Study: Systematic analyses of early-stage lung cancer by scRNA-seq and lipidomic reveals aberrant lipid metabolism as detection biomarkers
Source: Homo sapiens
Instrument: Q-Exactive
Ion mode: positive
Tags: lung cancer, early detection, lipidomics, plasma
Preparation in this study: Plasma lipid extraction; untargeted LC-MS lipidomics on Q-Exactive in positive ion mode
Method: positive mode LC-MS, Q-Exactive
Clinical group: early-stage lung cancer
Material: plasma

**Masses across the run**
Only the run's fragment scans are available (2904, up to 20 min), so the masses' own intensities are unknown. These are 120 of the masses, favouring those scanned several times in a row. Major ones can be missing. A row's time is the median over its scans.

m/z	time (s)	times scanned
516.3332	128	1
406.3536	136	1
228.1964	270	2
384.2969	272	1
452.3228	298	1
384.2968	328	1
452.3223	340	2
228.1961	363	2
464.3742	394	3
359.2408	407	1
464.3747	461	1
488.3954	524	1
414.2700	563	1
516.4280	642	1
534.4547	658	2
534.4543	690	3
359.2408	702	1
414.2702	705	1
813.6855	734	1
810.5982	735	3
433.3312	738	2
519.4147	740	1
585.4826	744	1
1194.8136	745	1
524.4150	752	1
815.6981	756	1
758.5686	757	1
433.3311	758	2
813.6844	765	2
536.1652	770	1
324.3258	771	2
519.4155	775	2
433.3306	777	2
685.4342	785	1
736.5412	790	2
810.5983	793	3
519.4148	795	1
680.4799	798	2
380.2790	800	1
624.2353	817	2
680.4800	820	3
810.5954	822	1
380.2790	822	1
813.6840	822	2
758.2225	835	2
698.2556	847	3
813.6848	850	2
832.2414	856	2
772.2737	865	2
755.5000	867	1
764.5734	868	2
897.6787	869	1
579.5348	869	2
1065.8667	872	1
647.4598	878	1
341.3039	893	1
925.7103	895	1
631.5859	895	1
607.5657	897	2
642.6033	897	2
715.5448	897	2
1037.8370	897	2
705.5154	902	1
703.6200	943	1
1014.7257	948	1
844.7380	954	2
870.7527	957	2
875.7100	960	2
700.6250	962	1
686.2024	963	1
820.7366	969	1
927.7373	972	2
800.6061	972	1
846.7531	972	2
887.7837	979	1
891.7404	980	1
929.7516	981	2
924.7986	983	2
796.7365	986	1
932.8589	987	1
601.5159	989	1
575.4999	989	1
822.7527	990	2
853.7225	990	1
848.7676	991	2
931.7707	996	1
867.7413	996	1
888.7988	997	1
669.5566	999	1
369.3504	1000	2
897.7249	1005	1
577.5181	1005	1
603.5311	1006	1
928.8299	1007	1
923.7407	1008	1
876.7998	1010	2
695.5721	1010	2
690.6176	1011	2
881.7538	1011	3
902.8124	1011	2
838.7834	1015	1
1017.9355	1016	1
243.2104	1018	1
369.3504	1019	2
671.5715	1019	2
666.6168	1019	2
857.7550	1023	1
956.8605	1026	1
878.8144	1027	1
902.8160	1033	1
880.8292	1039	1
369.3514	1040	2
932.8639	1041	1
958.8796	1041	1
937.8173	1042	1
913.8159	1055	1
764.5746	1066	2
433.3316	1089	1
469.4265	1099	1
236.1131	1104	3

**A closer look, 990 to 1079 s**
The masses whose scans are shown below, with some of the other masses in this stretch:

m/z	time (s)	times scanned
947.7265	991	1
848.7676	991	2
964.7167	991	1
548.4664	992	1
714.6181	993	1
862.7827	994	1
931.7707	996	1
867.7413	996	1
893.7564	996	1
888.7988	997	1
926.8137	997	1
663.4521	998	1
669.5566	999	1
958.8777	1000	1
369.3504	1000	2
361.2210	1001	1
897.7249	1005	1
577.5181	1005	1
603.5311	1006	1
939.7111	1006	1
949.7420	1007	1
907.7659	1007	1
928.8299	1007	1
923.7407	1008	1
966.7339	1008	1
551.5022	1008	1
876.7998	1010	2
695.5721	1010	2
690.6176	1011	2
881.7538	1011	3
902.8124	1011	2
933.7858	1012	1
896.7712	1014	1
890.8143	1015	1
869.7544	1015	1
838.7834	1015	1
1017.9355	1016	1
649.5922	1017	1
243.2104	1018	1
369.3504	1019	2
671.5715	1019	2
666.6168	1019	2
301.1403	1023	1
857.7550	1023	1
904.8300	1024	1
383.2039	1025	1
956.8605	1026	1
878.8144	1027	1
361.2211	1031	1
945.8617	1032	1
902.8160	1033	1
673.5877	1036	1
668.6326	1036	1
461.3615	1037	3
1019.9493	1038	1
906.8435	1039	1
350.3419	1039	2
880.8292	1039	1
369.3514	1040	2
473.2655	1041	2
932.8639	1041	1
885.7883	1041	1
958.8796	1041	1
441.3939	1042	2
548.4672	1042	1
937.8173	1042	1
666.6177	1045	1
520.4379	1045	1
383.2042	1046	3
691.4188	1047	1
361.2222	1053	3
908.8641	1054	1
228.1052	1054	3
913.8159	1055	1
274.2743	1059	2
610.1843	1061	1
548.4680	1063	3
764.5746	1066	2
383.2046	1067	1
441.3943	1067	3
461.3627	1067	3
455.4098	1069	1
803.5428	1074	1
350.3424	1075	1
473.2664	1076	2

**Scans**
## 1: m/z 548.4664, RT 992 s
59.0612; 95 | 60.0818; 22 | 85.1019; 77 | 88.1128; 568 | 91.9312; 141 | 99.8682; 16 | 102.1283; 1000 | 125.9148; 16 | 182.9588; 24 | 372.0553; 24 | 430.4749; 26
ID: Fragments with one fitting formula: 102.1283 C6H16N+, 88.1128 C5H14N+, 85.1019 C6H13+. Candidate ion formulas, none certain: C34H62NO4+ 0.65.

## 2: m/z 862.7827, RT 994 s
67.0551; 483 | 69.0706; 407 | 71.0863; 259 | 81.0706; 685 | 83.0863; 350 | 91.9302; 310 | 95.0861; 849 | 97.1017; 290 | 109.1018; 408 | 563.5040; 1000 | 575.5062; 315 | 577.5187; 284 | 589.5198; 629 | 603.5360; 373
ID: Level 3: TG 51:2 | C54H100O6 | [M+NH4]+.
Peak assignments: 67.0551 C5H7+ | 69.0706 C5H9+ | 71.0863 C5H11+ | 81.0706 C6H9+ | 83.0863 C6H11+ | 95.0861 C7H11+ | 97.1017 C7H13+ | 109.1018 C8H13+ | 563.5040 C36H67O4+ | 575.5062 C37H67O4+ | 577.5187 C37H69O4+ | 589.5198 C38H69O4+ | 603.5360 C39H71O4+

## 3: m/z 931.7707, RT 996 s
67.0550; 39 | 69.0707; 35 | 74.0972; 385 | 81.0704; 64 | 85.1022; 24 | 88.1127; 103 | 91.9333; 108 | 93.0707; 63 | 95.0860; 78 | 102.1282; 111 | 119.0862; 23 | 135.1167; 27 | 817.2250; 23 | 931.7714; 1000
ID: Ion formula C59H104NaO6+; adduct and structure open. This ion alone may not settle the call.

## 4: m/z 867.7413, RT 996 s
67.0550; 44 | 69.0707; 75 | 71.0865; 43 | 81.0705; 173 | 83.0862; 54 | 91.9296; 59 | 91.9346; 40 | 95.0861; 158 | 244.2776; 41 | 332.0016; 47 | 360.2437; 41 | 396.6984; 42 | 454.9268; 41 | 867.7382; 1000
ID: Elutes with scan 2, and the two masses fit one molecule, C54H100O6, as [M+NH4]+ there and [M+Na]+ here. So this ion is probably C54H100NaO6+.
Peak assignments: 67.0550 C5H7+ | 69.0707 C5H9+ | 71.0865 C5H11+ | 81.0705 C6H9+ | 83.0862 C6H11+ | 95.0861 C7H11+ | 867.7382 C54H100NaO6+ precursor

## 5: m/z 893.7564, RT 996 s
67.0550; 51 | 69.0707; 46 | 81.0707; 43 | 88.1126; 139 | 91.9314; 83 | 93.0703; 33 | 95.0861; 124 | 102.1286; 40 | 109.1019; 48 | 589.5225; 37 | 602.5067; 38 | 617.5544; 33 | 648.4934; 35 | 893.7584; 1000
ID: Ion formula C56H102NaO6+; adduct and structure open. A better scan would help confirm this. (p = 0.92).
Peak assignments: 67.0550 C5H7+ | 69.0707 C5H9+ | 81.0707 C6H9+ | 93.0703 C7H9+ | 95.0861 C7H11+ | 109.1019 C8H13+ | 893.7584 C56H102NaO6+ precursor

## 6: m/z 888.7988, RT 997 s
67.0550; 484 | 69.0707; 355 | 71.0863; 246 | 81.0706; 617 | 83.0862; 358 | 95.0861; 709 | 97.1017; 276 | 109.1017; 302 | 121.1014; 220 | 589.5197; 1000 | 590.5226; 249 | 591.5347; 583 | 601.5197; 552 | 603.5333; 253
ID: Lipid: TG 53:3 (C56H102O6, [M+NH4]+).
Peak assignments: 67.0550 C5H7+ | 69.0707 C5H9+ | 71.0863 C5H11+ | 81.0706 C6H9+ | 83.0862 C6H11+ | 95.0861 C7H11+ | 97.1017 C7H13+ | 109.1017 C8H13+ | 121.1014 C9H13+ | 589.5197 C38H69O4+ | 591.5347 C38H71O4+ | 601.5197 C39H69O4+ | 603.5333 C39H71O4+

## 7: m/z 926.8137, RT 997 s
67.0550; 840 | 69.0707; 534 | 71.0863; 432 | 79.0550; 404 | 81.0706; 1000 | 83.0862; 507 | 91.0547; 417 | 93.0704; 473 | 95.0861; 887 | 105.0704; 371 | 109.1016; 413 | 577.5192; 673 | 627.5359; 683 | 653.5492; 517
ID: [M+NH4]+ of TG 56:5, C59H104O6 (rule-based lipid annotation).
Peak assignments: 67.0550 C5H7+ | 69.0707 C5H9+ | 71.0863 C5H11+ | 79.0550 C6H7+ | 81.0706 C6H9+ | 83.0862 C6H11+ | 91.0547 C7H7+ | 93.0704 C7H9+ | 95.0861 C7H11+ | 105.0704 C8H9+ | 109.1016 C8H13+ | 577.5192 C37H69O4+ | 627.5359 C41H71O4+ | 653.5492 C43H73O4+

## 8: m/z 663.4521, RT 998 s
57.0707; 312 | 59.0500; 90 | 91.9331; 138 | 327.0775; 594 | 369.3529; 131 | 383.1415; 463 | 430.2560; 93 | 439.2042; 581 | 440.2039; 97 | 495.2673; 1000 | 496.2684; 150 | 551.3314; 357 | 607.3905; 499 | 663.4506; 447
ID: [M+H]+ of C42H63O4P; probably Tris(2,4-di-tert-butylphenyl)phosphate, CC(C)(C)c1ccc(OP(=O)(Oc2ccc(C(C)(C)C)cc2C(C)(C)C)Oc2ccc(C(C)(C)C)cc2C(C)(C)C)c(C(C)(C)C)c1 or a near isomer. (p = 0.78). Class: Organic phosphoric acids and derivatives.
Peak assignments: 57.0707 C4H9+ | 59.0500 C3H7O+ | 327.0775 C18H16O4P+ | 369.3529 C27H45+ | 383.1415 C22H24O4P+ | 439.2042 C26H32O4P+ | 495.2673 C30H40O4P+ | 551.3314 C34H48O4P+ | 607.3905 C38H56O4P+ (loss of C4H8) | 663.4506 C42H64O4P+ precursor
Ranked candidates for C42H63O4P [M+H]+: 0.30 Tris(2,4-di-tert-butylphenyl)phosphate, CC(C)(C)c1ccc(OP(=O)(Oc2ccc(C(C)(C)C)cc2C(C)(C)C)Oc2ccc(C(C)(C)C)cc2C(C)(C)C)c(C(C)(C)C)c1 | 0.05 tris(3,5-ditert-butylphenyl) phosphate, CC(C)(C)c1cc(OP(=O)(Oc2cc(C(C)(C)C)cc(C(C)(C)C)c2)Oc2cc(C(C)(C)C)cc(C(C)(C)C)c2)cc(C(C)(C)C)c1 | 0.05 tris[2-(2,4,4-trimethylpentan-2-yl)phenyl] phosphate, CC(C)(C)CC(C)(C)c1ccccc1OP(=O)(Oc1ccccc1C(C)(C)CC(C)(C)C)Oc1ccccc1C(C)(C)CC(C)(C)C | 0.60 none of these

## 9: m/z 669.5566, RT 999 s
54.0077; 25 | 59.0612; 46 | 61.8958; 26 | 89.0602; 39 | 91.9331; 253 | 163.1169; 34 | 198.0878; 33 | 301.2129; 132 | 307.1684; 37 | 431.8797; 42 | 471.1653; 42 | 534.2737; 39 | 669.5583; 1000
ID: Ion formula C45H74NaO2+; adduct and structure open. This ion alone may not settle the call.

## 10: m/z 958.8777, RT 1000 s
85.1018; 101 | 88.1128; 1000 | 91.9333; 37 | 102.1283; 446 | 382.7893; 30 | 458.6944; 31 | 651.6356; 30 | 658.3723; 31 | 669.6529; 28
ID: Ion formula probably C61H116NO6+. A better scan would help confirm this. (p = 0.81).
Peak assignments: 85.1018 C6H13+

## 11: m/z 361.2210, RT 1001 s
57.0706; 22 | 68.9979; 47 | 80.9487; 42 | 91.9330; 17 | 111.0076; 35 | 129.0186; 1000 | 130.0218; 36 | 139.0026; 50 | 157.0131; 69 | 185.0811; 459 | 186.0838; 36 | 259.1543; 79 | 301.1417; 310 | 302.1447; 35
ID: Likely Tributyl citrate, CCCCOC(=O)CC(O)(CC(=O)OCCCC)C(=O)OCCCC (C18H32O7, [M+H]+). (p = 0.86). Class: Carboxylic acids and derivatives.
Peak assignments: 68.9979 C3HO2+ | 129.0186 C5H5O4+ | 157.0131 C6H5O5+ | 185.0811 C9H13O4+ | 259.1543 C13H23O5+
Ranked candidates for C18H32O7 [M+H]+: 0.86 Tributyl citrate, CCCCOC(=O)CC(O)(CC(=O)OCCCC)C(=O)OCCCC | 0.04 tris(2-methylpropyl) 2-hydroxypropane-1,2,3-tricarboxylate, CC(C)COC(=O)CC(O)(CC(=O)OCC(C)C)C(=O)OCC(C)C | 0.10 none of these

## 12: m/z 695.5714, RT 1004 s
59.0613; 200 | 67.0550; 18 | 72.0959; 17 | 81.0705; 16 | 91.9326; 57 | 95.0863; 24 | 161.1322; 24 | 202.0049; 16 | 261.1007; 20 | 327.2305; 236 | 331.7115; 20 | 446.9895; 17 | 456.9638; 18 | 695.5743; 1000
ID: Probably CE 20:4, C47H76O2, as [M+Na]+. (p = 0.78).
Peak assignments: 67.0550 C5H7+ | 81.0705 C6H9+ | 95.0863 C7H11+ | 161.1322 C12H17+ | 695.5743 C47H76NaO2+ precursor

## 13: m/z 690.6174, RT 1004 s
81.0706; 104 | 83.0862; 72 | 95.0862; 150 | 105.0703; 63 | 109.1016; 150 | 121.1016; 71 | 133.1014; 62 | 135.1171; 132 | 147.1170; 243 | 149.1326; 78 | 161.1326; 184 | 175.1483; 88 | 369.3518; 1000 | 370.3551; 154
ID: Appears at about the same time as scan 12, and the two masses fit one molecule, C47H76O2, as [M+Na]+ there and [M+NH4]+ here. Fragments are those of a cholesteryl ester. Mass fits CE 20:4, C47H76O2, as [M+NH4]+.
Peak assignments: 81.0706 C6H9+ | 83.0862 C6H11+ | 95.0862 C7H11+ | 105.0703 C8H9+ | 109.1016 C8H13+ | 121.1016 C9H13+ | 133.1014 C10H13+ | 135.1171 C10H15+ | 147.1170 C11H15+ | 149.1326 C11H17+ | 161.1326 C12H17+ | 175.1483 C13H19+ | 369.3518 C27H45+

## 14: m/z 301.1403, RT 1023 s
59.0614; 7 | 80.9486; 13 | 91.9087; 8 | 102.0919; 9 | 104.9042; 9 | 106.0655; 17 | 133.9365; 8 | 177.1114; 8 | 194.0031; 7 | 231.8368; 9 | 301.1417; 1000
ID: Ion formula probably C16H22NaO4+. A better scan would help confirm this.

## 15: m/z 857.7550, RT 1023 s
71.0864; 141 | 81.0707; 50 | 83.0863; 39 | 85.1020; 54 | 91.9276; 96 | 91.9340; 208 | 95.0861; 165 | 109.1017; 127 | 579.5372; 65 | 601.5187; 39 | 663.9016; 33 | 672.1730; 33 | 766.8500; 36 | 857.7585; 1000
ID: Ion formula C53H102NaO6+; adduct and structure open. (p = 0.97). Class: Glycerolipids. A better scan would help confirm this.
Peak assignments: 71.0864 C5H11+ | 81.0707 C6H9+ | 83.0863 C6H11+ | 85.1020 C6H13+ | 95.0861 C7H11+ | 109.1017 C8H13+ | 601.5187 C37H70NaO4+ | 857.7585 C53H102NaO6+ precursor

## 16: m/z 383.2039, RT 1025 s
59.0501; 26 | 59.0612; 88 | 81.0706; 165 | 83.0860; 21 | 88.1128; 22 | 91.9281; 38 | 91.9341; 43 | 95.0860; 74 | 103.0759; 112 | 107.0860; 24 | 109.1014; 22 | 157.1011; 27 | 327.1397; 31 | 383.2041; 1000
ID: Ion formula probably C18H32NaO7+. A better scan would help confirm this. (p = 0.87).
Peak assignments: 59.0501 C3H7O+ | 81.0706 C6H9+ | 83.0860 C6H11+ | 95.0860 C7H11+ | 103.0759 C5H11O2+ | 107.0860 C8H11+ | 109.1014 C8H13+ | 157.1011 C12H13+ | 327.1397 C14H24NaO7+ (loss of C4H8) | 383.2041 C18H32NaO7+ precursor
Ranked candidates for C18H32O7 [M+Na]+: 0.29 Tributyl citrate, CCCCOC(=O)CC(O)(CC(=O)OCCCC)C(=O)OCCCC | 0.03 tris(2-methylpropyl) 2-hydroxypropane-1,2,3-tricarboxylate, CC(C)COC(=O)CC(O)(CC(=O)OCC(C)C)C(=O)OCC(C)C | 0.68 none of these

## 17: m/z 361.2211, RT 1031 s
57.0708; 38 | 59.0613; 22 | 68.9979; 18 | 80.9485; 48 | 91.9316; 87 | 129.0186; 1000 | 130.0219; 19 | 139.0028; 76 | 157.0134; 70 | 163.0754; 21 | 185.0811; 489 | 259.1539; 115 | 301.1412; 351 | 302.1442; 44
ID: Likely Tributyl citrate, CCCCOC(=O)CC(O)(CC(=O)OCCCC)C(=O)OCCCC (C18H32O7, [M+H]+). (p = 0.85).
Peak assignments: 129.0186 C5H5O4+ | 157.0134 C6H5O5+ | 185.0811 C9H13O4+ | 259.1539 C13H23O5+
Ranked candidates for C18H32O7 [M+H]+: 0.85 Tributyl citrate, CCCCOC(=O)CC(O)(CC(=O)OCCCC)C(=O)OCCCC | 0.04 tris(2-methylpropyl) 2-hydroxypropane-1,2,3-tricarboxylate, CC(C)COC(=O)CC(O)(CC(=O)OCC(C)C)C(=O)OCC(C)C | 0.11 none of these

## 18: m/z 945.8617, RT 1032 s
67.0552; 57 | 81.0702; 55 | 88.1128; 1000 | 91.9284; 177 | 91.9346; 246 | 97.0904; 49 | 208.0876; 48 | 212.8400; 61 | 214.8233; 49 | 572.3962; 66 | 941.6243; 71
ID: Ion formula probably C60H114NO6+. What was isolated is the M+1 isotope of that ion. (p = 0.81)

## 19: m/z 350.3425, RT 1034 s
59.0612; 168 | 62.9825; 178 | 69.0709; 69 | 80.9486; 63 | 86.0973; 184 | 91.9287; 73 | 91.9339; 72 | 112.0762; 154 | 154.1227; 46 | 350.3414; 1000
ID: C23H44NO+; most likely C23H43NO as [M+H]+. No structure assigned.

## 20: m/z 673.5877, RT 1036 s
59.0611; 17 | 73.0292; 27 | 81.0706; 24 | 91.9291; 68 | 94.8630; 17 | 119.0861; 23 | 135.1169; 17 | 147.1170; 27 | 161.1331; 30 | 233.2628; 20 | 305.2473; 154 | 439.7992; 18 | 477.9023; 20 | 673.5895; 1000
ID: C45H78NaO2+; most likely C45H78O2 as [M+Na]+. No structure assigned. A better scan would help confirm this. (p = 0.78).
Peak assignments: 73.0292 C3H5O2+ | 81.0706 C6H9+ | 119.0861 C9H11+ | 135.1169 C10H15+ | 147.1170 C11H15+ | 161.1331 C12H17+ | 673.5895 C45H78NaO2+ precursor

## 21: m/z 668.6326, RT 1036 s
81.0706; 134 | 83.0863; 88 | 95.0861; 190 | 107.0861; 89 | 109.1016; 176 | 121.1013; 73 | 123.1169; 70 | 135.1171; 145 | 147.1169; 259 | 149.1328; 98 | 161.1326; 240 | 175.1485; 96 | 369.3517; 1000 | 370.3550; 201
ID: Appears at about the same time as scan 20, and together they fit one molecule, C45H78O2, as [M+Na]+ there and [M+NH4]+ here. Fragments are those of a cholesteryl ester. Mass fits CE 18:1, C45H78O2, as [M+NH4]+. Double-bond position and branching are not determined.
Peak assignments: 81.0706 C6H9+ | 83.0863 C6H11+ | 95.0861 C7H11+ | 107.0861 C8H11+ | 109.1016 C8H13+ | 121.1013 C9H13+ | 123.1169 C9H15+ | 135.1171 C10H15+ | 147.1169 C11H15+ | 149.1328 C11H17+ | 161.1326 C12H17+ | 175.1485 C13H19+ | 369.3517 C27H45+

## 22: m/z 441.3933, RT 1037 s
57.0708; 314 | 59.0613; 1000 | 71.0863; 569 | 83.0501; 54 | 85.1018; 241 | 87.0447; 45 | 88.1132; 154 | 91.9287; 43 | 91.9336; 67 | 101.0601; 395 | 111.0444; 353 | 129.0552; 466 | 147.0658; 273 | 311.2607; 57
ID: C27H53O4+; most likely C27H52O4 as [M+H]+. No structure assigned. (p = 0.90). Class: Fatty Acyls.
Peak assignments: 57.0708 C4H9+ | 71.0863 C5H11+ | 83.0501 C5H7O+ | 85.1018 C6H13+ | 87.0447 C4H7O2+ | 101.0601 C5H9O2+ | 111.0444 C6H7O2+ | 129.0552 C6H9O3+ | 147.0658 C6H11O4+ | 311.2607 C19H35O3+
Ranked candidates for C27H52O4 [M+H]+: 0.14 CCCCCCCCCCCCCOC(=O)CCCCC(=O)OCCCCCCCC (in silico) | 0.86 none of these

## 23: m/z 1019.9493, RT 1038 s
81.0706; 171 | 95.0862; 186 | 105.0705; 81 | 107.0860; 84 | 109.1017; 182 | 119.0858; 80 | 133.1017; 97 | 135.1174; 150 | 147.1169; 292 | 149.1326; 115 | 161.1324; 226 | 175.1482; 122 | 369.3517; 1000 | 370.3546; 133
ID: Tentatively CC(C)CCCC(C)C1CCC2C3CC=C4CC(CCCCCCCCC=CCCCCCCCC(=O)OC5CCC6(C)C(=CCC7C6CCC6(C)C(C(C)CCCC(C)C)CCC76)C5)CCC4(C)C3CCC12C or a related isomer (C72H122O2, [M+H]+). A better scan would help confirm this. (p = 0.57).
Peak assignments: 81.0706 C6H9+ | 95.0862 C7H11+ | 105.0705 C8H9+ | 107.0860 C8H11+ | 109.1017 C8H13+ | 119.0858 C9H11+ | 133.1017 C10H13+ | 135.1174 C10H15+ | 147.1169 C11H15+ | 149.1326 C11H17+ | 161.1324 C12H17+ | 175.1482 C13H19+ | 369.3517 C27H45+

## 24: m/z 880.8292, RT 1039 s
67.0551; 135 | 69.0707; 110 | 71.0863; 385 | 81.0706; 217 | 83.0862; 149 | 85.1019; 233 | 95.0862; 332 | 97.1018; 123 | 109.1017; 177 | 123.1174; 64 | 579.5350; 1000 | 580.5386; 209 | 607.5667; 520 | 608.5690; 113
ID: Level 3: TG 52:0 | C55H106O6 | [M+NH4]+. Sum composition; the individual chains are not resolved.
Peak assignments: 67.0551 C5H7+ | 69.0707 C5H9+ | 71.0863 C5H11+ | 81.0706 C6H9+ | 83.0862 C6H11+ | 85.1019 C6H13+ | 95.0862 C7H11+ | 97.1018 C7H13+ | 109.1017 C8H13+ | 123.1174 C9H15+ | 579.5350 C37H71O4+ | 607.5667 C39H75O4+

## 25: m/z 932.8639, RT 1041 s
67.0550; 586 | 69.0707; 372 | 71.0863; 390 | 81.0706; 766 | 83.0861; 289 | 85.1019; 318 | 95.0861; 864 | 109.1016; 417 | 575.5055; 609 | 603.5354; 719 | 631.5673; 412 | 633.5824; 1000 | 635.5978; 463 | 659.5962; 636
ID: [M+NH4]+ of TG 56:2, C59H110O6 (rule-based lipid annotation).
Peak assignments: 67.0550 C5H7+ | 69.0707 C5H9+ | 71.0863 C5H11+ | 81.0706 C6H9+ | 83.0861 C6H11+ | 85.1019 C6H13+ | 95.0861 C7H11+ | 109.1016 C8H13+ | 575.5055 C37H67O4+ | 603.5354 C39H71O4+ | 631.5673 C41H75O4+ | 633.5824 C41H77O4+ | 635.5978 C41H79O4+ | 659.5962 C43H79O4+

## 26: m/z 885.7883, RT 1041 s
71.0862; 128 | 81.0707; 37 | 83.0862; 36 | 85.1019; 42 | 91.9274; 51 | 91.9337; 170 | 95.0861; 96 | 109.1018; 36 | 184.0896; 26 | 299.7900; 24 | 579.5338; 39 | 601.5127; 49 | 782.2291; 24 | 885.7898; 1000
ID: Elutes with scan 24, and the two masses fit one molecule, C55H106O6, as [M+NH4]+ there and [M+Na]+ here. From this scan alone: Ion formula probably C57H105O6+. A better scan would help confirm this. (p = 0.70).
Peak assignments: 71.0862 C5H11+ | 81.0707 C6H9+ | 83.0862 C6H11+ | 85.1019 C6H13+ | 95.0861 C7H11+ | 109.1018 C8H13+ | 579.5338 C37H71O4+ | 885.7898 C57H105O6+ precursor
Ranked candidates for C57H108O8 [M+H-2H2O]+: 0.18 CCCCCCCCCCCCCCCCCC(=O)OCC(COC(=O)CCCCCCCOC(=O)CCCCCCCCC)OC(=O)CCCCCCCCCCCCCCCCC | 0.82 none of these

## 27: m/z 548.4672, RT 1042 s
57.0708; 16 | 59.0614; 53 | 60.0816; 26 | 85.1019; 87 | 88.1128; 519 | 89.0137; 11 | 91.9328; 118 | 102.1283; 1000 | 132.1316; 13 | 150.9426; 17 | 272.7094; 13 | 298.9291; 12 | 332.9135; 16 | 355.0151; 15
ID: Fragments with one fitting formula: 102.1283 C6H16N+, 88.1128 C5H14N+, 85.1019 C6H13+, 59.0614 C2H7N2+.

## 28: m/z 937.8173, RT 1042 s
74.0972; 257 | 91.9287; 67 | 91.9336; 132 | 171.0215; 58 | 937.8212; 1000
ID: Elutes with scan 25, and the two masses fit one molecule, C59H110O6, as [M+NH4]+ there and [M+Na]+ here. So this ion is probably C59H110NaO6+.

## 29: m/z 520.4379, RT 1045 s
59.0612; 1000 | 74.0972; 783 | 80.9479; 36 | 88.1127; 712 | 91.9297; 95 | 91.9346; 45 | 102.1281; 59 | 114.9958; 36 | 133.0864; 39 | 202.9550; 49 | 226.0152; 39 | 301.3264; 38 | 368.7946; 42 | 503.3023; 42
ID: Fragments with one fitting formula: 102.1281 C6H16N+, 88.1127 C5H14N+, 74.0972 C4H12N+, 59.0612 C2H7N2+.

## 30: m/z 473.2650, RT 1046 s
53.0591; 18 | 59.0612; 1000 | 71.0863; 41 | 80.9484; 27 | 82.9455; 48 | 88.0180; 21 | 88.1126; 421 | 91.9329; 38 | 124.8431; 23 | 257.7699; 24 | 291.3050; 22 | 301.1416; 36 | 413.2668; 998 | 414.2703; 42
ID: Fragments with one fitting formula: 88.1126 C5H14N+, 59.0612 C2H7N2+. Candidate ion formulas, none certain: C26H37N2O6+ 0.31.

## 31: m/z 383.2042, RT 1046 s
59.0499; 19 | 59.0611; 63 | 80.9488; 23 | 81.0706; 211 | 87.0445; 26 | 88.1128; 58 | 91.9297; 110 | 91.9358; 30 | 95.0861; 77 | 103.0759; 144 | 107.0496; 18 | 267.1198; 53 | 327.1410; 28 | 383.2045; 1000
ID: Ion formula probably C18H32NaO7+. A better scan would help confirm this. (p = 0.87).
Peak assignments: 59.0499 C3H7O+ | 81.0706 C6H9+ | 87.0445 C4H7O2+ | 95.0861 C7H11+ | 103.0759 C5H11O2+ | 107.0496 C7H7O+ | 267.1198 C12H20NaO5+ | 327.1410 C14H24NaO7+ (loss of C4H8) | 383.2045 C18H32NaO7+ precursor
Ranked candidates for C18H32O7 [M+Na]+: 0.29 Tributyl citrate, CCCCOC(=O)CC(O)(CC(=O)OCCCC)C(=O)OCCCC | 0.03 tris(2-methylpropyl) 2-hydroxypropane-1,2,3-tricarboxylate, CC(C)COC(=O)CC(O)(CC(=O)OCC(C)C)C(=O)OCC(C)C | 0.68 none of these

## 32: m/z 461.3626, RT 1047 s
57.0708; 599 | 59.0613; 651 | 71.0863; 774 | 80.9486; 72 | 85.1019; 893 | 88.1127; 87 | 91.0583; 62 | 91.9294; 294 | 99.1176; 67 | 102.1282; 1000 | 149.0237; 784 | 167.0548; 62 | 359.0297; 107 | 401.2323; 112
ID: C29H49O4+; most likely C29H48O4 as [M+H]+. No structure assigned. (p = 0.87).
Peak assignments: 57.0708 C4H9+ | 71.0863 C5H11+ | 85.1019 C6H13+ | 99.1176 C7H15+ | 149.0237 C8H5O3+

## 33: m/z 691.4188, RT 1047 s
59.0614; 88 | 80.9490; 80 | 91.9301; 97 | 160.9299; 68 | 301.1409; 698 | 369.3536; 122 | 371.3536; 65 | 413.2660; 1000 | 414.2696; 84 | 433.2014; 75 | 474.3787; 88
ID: C40H60NaO8+; most likely C40H60O8 as [M+Na]+. No structure assigned. (p = 0.78).
Peak assignments: 301.1409 C16H22NaO4+ | 369.3536 C27H45+ | 371.3536 C23H47O3+ | 433.2014 C25H30NaO5+
Ranked candidates for C40H60O8 [M+Na]+: 0.16 CCC(C)C(=O)c1c(O)c(CC=C(C)C)c(O)c(C(CCCCC(C)C)c2c(O)c(CC=C(C)C)c(O)c(C(O)C(C)CC)c2O)c1O (in silico) | 0.84 none of these

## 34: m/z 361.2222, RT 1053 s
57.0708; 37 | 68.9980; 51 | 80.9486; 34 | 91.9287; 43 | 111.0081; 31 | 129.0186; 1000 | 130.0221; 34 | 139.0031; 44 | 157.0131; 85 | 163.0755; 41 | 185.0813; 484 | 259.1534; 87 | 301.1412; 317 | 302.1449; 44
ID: Likely Tributyl citrate, CCCCOC(=O)CC(O)(CC(=O)OCCCC)C(=O)OCCCC (C18H32O7, [M+H]+). (p = 0.85). Class: Carboxylic acids and derivatives.
Peak assignments: 68.9980 C3HO2+ | 129.0186 C5H5O4+ | 157.0131 C6H5O5+ | 163.0755 C10H11O2+ | 185.0813 C9H13O4+ | 259.1534 C13H23O5+
Ranked candidates for C18H32O7 [M+H]+: 0.85 Tributyl citrate, CCCCOC(=O)CC(O)(CC(=O)OCCCC)C(=O)OCCCC | 0.04 tris(2-methylpropyl) 2-hydroxypropane-1,2,3-tricarboxylate, CC(C)COC(=O)CC(O)(CC(=O)OCC(C)C)C(=O)OCC(C)C | 0.11 none of these

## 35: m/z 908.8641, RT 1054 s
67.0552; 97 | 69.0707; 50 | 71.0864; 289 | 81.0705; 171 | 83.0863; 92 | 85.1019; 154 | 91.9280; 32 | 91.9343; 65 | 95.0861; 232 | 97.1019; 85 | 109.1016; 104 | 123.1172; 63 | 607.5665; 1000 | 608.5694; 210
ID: Lipid: TG 54:0 (C57H110O6, [M+NH4]+).
Peak assignments: 67.0552 C5H7+ | 69.0707 C5H9+ | 71.0864 C5H11+ | 81.0705 C6H9+ | 83.0863 C6H11+ | 85.1019 C6H13+ | 95.0861 C7H11+ | 97.1019 C7H13+ | 109.1016 C8H13+ | 123.1172 C9H15+ | 607.5665 C39H75O4+

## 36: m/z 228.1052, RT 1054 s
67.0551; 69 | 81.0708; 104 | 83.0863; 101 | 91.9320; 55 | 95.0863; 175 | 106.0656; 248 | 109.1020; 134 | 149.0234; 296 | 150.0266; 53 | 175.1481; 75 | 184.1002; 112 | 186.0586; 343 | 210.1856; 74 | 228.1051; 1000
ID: Ion formula probably C11H18NO2S+. This spectrum alone may not be enough to confirm it. (p = 0.76).
Peak assignments: 67.0551 C5H7+ | 81.0708 C6H9+ | 83.0863 C6H11+ | 95.0863 C7H11+ | 106.0656 C7H8N+ | 109.1020 C8H13+ | 186.0586 C8H12NO2S+ (loss of C3H6) | 228.1051 C11H18NO2S+ precursor

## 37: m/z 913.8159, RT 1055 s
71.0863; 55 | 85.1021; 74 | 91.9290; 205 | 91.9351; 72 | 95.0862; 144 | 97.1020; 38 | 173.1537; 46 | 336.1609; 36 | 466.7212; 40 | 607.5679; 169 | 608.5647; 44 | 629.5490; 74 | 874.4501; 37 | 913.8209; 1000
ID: Appears at about the same time as scan 35, and the two masses fit one molecule, C57H110O6, as [M+NH4]+ there and [M+Na]+ here. That would make the ion C57H110NaO6+.
Peak assignments: 71.0863 C5H11+ | 85.1021 C6H13+ | 95.0862 C7H11+ | 97.1020 C7H13+ | 173.1537 C10H21O2+ | 629.5490 C39H74NaO4+ | 913.8209 C57H110NaO6+ precursor

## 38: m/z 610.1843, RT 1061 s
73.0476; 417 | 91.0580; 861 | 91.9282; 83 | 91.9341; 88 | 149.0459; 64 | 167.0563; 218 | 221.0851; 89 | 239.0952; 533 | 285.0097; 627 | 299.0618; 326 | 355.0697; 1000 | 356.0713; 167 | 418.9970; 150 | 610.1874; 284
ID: Reads as siloxane background ion. (p = 0.95)

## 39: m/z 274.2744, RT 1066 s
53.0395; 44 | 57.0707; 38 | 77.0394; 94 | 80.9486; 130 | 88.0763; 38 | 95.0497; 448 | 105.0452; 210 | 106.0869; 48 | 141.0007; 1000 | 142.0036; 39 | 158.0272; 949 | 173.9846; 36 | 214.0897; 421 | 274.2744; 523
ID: Ion formula C16H36NO2+; adduct and structure open. Some main peaks are unassigned, so the spectrum may be mixed.

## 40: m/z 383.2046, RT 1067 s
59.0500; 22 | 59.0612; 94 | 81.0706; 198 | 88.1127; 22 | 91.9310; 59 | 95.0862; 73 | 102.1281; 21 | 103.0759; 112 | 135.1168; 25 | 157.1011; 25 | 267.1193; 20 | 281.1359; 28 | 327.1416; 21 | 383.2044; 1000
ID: Likely Tributyl citrate, CCCCOC(=O)CC(O)(CC(=O)OCCCC)C(=O)OCCCC (C18H32O7, [M+Na]+). (p = 0.77).
Peak assignments: 59.0500 C3H7O+ | 81.0706 C6H9+ | 95.0862 C7H11+ | 103.0759 C5H11O2+ | 135.1168 C10H15+ | 157.1011 C12H13+ | 267.1193 C12H20NaO5+ | 281.1359 C13H22NaO5+ | 327.1416 C14H24NaO7+ (loss of C4H8) | 383.2044 C18H32NaO7+ precursor
Ranked candidates for C18H32O7 [M+Na]+: 0.77 Tributyl citrate, CCCCOC(=O)CC(O)(CC(=O)OCCCC)C(=O)OCCCC | 0.23 none of these

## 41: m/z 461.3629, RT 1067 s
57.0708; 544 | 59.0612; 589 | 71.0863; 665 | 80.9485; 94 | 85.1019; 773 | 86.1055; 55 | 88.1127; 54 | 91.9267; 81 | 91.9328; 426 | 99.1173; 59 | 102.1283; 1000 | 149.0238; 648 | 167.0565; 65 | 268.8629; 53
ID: C29H49O4+; most likely C29H48O4 as [M+H]+. No structure assigned. (p = 0.86).
Peak assignments: 57.0708 C4H9+ | 71.0863 C5H11+ | 85.1019 C6H13+ | 99.1173 C7H15+ | 149.0238 C8H5O3+

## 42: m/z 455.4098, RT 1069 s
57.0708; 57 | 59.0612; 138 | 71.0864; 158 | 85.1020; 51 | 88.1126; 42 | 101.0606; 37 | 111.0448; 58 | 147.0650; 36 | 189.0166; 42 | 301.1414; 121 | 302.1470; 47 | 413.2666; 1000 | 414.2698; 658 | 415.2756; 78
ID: Ion formula probably C28H55O4+. Some main peaks are unassigned, so the spectrum may be mixed.

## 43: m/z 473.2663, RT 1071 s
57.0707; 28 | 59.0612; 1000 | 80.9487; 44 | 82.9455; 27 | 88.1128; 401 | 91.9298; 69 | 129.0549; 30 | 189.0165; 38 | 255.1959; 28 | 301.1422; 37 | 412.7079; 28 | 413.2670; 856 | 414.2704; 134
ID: Fragments with one fitting formula: 88.1128 C5H14N+, 59.0612 C2H7N2+. Candidate ion formulas, none certain: C23H41N2O6S+ 0.12.

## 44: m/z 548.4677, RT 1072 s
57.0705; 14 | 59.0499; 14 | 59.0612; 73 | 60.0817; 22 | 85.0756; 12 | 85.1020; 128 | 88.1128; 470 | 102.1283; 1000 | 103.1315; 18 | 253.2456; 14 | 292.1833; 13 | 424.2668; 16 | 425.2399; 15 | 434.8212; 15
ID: Fragments with one fitting formula: 102.1283 C6H16N+, 88.1128 C5H14N+, 85.1020 C6H13+, 59.0612 C2H7N2+.

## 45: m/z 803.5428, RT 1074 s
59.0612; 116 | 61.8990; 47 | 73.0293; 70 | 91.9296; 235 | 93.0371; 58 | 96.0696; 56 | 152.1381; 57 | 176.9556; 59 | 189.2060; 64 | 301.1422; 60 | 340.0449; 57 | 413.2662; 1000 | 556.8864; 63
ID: Ion formula probably C48H76NaO8+. (p = 0.55).
Peak assignments: 73.0293 C3H5O2+

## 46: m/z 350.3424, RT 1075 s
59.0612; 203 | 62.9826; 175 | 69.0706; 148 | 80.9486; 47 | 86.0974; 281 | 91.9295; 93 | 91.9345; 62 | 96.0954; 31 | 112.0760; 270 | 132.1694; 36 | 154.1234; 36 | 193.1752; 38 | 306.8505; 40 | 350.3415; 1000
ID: C23H44NO+; most likely C23H43NO as [M+H]+. No structure assigned. (p = 0.86). Class: Piperidines.
Peak assignments: 69.0706 C5H9+ | 86.0974 C5H12N+ | 112.0760 C6H10NO+ | 154.1234 C9H16NO+ | 350.3415 C23H44NO+ precursor

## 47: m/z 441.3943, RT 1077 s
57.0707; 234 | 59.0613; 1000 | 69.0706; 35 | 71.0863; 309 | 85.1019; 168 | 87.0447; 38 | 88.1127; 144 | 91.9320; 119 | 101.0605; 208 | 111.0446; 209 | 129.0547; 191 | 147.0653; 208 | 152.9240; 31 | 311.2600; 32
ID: C27H53O4+; most likely C27H52O4 as [M+H]+. No structure assigned. (p = 0.90).
Peak assignments: 57.0707 C4H9+ | 71.0863 C5H11+ | 85.1019 C6H13+ | 101.0605 C5H9O2+ | 111.0446 C6H7O2+ | 129.0547 C6H9O3+ | 147.0653 C6H11O4+
Ranked candidates for C27H52O4 [M+H]+: 0.14 CCCCCCCCCCCCCOC(=O)CCCCC(=O)OCCCCCCCC (in silico) | 0.86 none of these

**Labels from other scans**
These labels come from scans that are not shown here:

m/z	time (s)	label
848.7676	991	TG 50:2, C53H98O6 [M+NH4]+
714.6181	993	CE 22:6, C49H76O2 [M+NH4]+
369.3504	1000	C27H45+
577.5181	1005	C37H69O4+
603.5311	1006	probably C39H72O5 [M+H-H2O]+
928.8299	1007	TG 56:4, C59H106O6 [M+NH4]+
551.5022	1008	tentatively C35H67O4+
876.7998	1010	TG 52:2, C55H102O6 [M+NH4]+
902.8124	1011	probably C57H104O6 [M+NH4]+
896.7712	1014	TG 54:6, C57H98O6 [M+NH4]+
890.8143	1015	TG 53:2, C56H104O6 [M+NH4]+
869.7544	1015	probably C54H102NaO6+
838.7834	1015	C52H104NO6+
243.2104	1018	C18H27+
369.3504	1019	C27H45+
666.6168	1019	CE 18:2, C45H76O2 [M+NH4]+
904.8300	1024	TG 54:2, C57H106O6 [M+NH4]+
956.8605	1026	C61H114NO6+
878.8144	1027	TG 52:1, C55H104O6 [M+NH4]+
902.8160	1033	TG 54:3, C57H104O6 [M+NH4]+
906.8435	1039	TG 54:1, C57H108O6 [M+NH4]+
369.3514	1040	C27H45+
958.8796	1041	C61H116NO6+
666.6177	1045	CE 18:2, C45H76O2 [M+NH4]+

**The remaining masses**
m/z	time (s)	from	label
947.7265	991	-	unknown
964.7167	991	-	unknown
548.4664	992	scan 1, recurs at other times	unknown (perhaps background, or a peak's tail)
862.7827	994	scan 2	TG 51:2, C54H100O6 [M+NH4]+
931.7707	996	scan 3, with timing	probably [M+Na]+ of the molecule that gives 926.8137 (TG 56:5)
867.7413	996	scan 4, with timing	probably [M+Na]+ of the molecule that gives 862.7827 (TG 51:2)
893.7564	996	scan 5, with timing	probably [M+Na]+ of the molecule that gives 888.7988 (TG 53:3)
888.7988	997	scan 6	TG 53:3, C56H102O6 [M+NH4]+
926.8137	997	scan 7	TG 56:5, C59H104O6 [M+NH4]+
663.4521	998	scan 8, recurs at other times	likely Tris(2,4-di-tert-butylphenyl)phosphate or an isomer, C42H63O4P [M+H]+, usually a lab contaminant (perhaps background, or a peak's tail)
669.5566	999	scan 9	probably C45H74NaO2+
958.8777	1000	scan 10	tentatively C61H116NO6+
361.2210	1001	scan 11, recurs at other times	likely Tributyl citrate, C18H32O7 [M+H]+, usually a lab contaminant (perhaps background, or a peak's tail)
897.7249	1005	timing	probably [M+K]+ of the molecule that gives 876.7998 (TG 52:2)
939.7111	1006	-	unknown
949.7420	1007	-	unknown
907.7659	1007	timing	probably [M+Na]+ of the molecule that gives 902.8124 (C57H104O6)
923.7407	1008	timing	probably [M+K]+ of the molecule that gives 902.8124 (C57H104O6)
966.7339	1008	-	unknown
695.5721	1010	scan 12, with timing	probably [M+Na]+ of the molecule that gives 690.6176 (CE 20:4)
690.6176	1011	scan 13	CE 20:4, C47H76O2 [M+NH4]+
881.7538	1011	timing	probably [M+Na]+ of the molecule that gives 876.7998 (TG 52:2)
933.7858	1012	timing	probably [M+Na]+ of the molecule that gives 928.8299 (TG 56:4)
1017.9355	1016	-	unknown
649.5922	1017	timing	probably [M+H]+ of the molecule that gives 666.6168 (CE 18:2)
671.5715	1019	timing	probably [M+Na]+ of the molecule that gives 666.6168 (CE 18:2)
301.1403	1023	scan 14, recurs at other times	tentatively C16H22NaO4+ (perhaps background, or a peak's tail)
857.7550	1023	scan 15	probably C53H102NaO6+
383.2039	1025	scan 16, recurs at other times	tentatively C18H32NaO7+ (perhaps background, or a peak's tail)
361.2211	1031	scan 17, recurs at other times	likely Tributyl citrate, C18H32O7 [M+H]+, usually a lab contaminant (perhaps background, or a peak's tail)
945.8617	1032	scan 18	perhaps an isotope peak of C60H114NO6+
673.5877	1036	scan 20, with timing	probably [M+Na]+ of the molecule that gives 668.6326 (CE 18:1)
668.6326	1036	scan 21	CE 18:1, C45H78O2 [M+NH4]+
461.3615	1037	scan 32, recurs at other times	probably C29H48O4 [M+H]+ (perhaps background, or a peak's tail)
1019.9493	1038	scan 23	tentatively CC(C)CCCC(C)C1CCC2C3CC=C4CC(CCCCCCCCC=CCCCCCCCC(=O)OC5CCC6(C)C(=CCC7C6CCC6(C)C(C(C)CCCC(C)C)CCC76)C5)CCC4(C)C3CCC12C or an isomer, C72H122O2 [M+H]+
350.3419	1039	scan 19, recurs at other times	probably C23H43NO [M+H]+ (perhaps background, or a peak's tail)
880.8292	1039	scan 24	TG 52:0, C55H106O6 [M+NH4]+
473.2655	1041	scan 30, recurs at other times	unknown (perhaps background, or a peak's tail)
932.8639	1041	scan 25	TG 56:2, C59H110O6 [M+NH4]+
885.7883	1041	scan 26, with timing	tentatively C57H105O6+, though it may just be [M+Na]+ of the molecule that gives 880.8292 (TG 52:0)
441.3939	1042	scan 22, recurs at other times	probably C27H52O4 [M+H]+ (perhaps background, or a peak's tail)
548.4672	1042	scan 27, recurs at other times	unknown (perhaps background, or a peak's tail)
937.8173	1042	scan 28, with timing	probably [M+Na]+ of the molecule that gives 932.8639 (TG 56:2)
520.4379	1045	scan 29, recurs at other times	unknown (perhaps background, or a peak's tail)
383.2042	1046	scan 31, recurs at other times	tentatively C18H32NaO7+ (perhaps background, or a peak's tail)
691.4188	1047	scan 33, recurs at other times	probably C40H60O8 [M+Na]+ (perhaps background, or a peak's tail)
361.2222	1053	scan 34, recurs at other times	likely Tributyl citrate, C18H32O7 [M+H]+, usually a lab contaminant (perhaps background, or a peak's tail)
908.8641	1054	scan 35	TG 54:0, C57H110O6 [M+NH4]+
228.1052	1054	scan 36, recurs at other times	tentatively C11H18NO2S+ (perhaps background, or a peak's tail)
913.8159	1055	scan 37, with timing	probably [M+Na]+ of the molecule that gives 908.8641 (TG 54:0)
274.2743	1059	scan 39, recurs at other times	probably C16H36NO2+ (the spectrum may be mixed) (perhaps background, or a peak's tail)
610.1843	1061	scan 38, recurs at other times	probably a siloxane background ion (perhaps background, or a peak's tail)
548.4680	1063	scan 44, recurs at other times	unknown (perhaps background, or a peak's tail)
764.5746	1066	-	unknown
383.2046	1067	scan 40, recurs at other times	likely Tributyl citrate, C18H32O7 [M+Na]+, usually a lab contaminant (perhaps background, or a peak's tail)
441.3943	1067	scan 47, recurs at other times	probably C27H52O4 [M+H]+ (perhaps background, or a peak's tail)
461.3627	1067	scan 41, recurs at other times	probably C29H48O4 [M+H]+ (perhaps background, or a peak's tail)
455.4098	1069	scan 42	tentatively C28H55O4+ (the spectrum may be mixed)
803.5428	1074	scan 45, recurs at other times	tentatively C48H76NaO8+ (perhaps background, or a peak's tail)
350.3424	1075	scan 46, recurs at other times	probably C23H43NO [M+H]+ (perhaps background, or a peak's tail)
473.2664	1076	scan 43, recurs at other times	unknown (perhaps background, or a peak's tail)

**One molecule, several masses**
- At 994 s, 2 masses probably come from one molecule, TG 51:2 (C54H100O6): 862.7827 [M+NH4]+ and 867.7413 [M+Na]+.
- At 997 s, 2 masses probably come from one molecule, TG 53:3 (C56H102O6): 888.7988 [M+NH4]+ and 893.7564 [M+Na]+.
- At 997 s, 2 masses probably come from one molecule, TG 56:5 (C59H104O6): 926.8137 [M+NH4]+ and 931.7707 [M+Na]+.
- At 1007 s, 2 masses probably come from one molecule, TG 56:4 (C59H106O6): 928.8299 [M+NH4]+ and 933.7858 [M+Na]+.
- At 1010 s, 3 masses probably come from one molecule, TG 52:2 (C55H102O6): 876.7998 [M+NH4]+, 881.7538 [M+Na]+ and 897.7249 [M+K]+.
- At 1011 s, 2 masses probably come from one molecule, CE 20:4 (C47H76O2): 690.6176 [M+NH4]+ and 695.5721 [M+Na]+.
- At 1011 s, 3 masses probably come from one molecule, C57H104O6: 902.8124 [M+NH4]+, 907.7659 [M+Na]+ and 923.7407 [M+K]+.
- At 1019 s, 3 masses probably come from one molecule, CE 18:2 (C45H76O2): 666.6168 [M+NH4]+, 649.5922 [M+H]+ and 671.5715 [M+Na]+.
- At 1036 s, 2 masses probably come from one molecule, CE 18:1 (C45H78O2): 668.6326 [M+NH4]+ and 673.5877 [M+Na]+.
- At 1041 s, 2 masses probably come from one molecule, TG 56:2 (C59H110O6): 932.8639 [M+NH4]+ and 937.8173 [M+Na]+.
- At 1054 s, 2 masses probably come from one molecule, TG 54:0 (C57H110O6): 908.8641 [M+NH4]+ and 913.8159 [M+Na]+.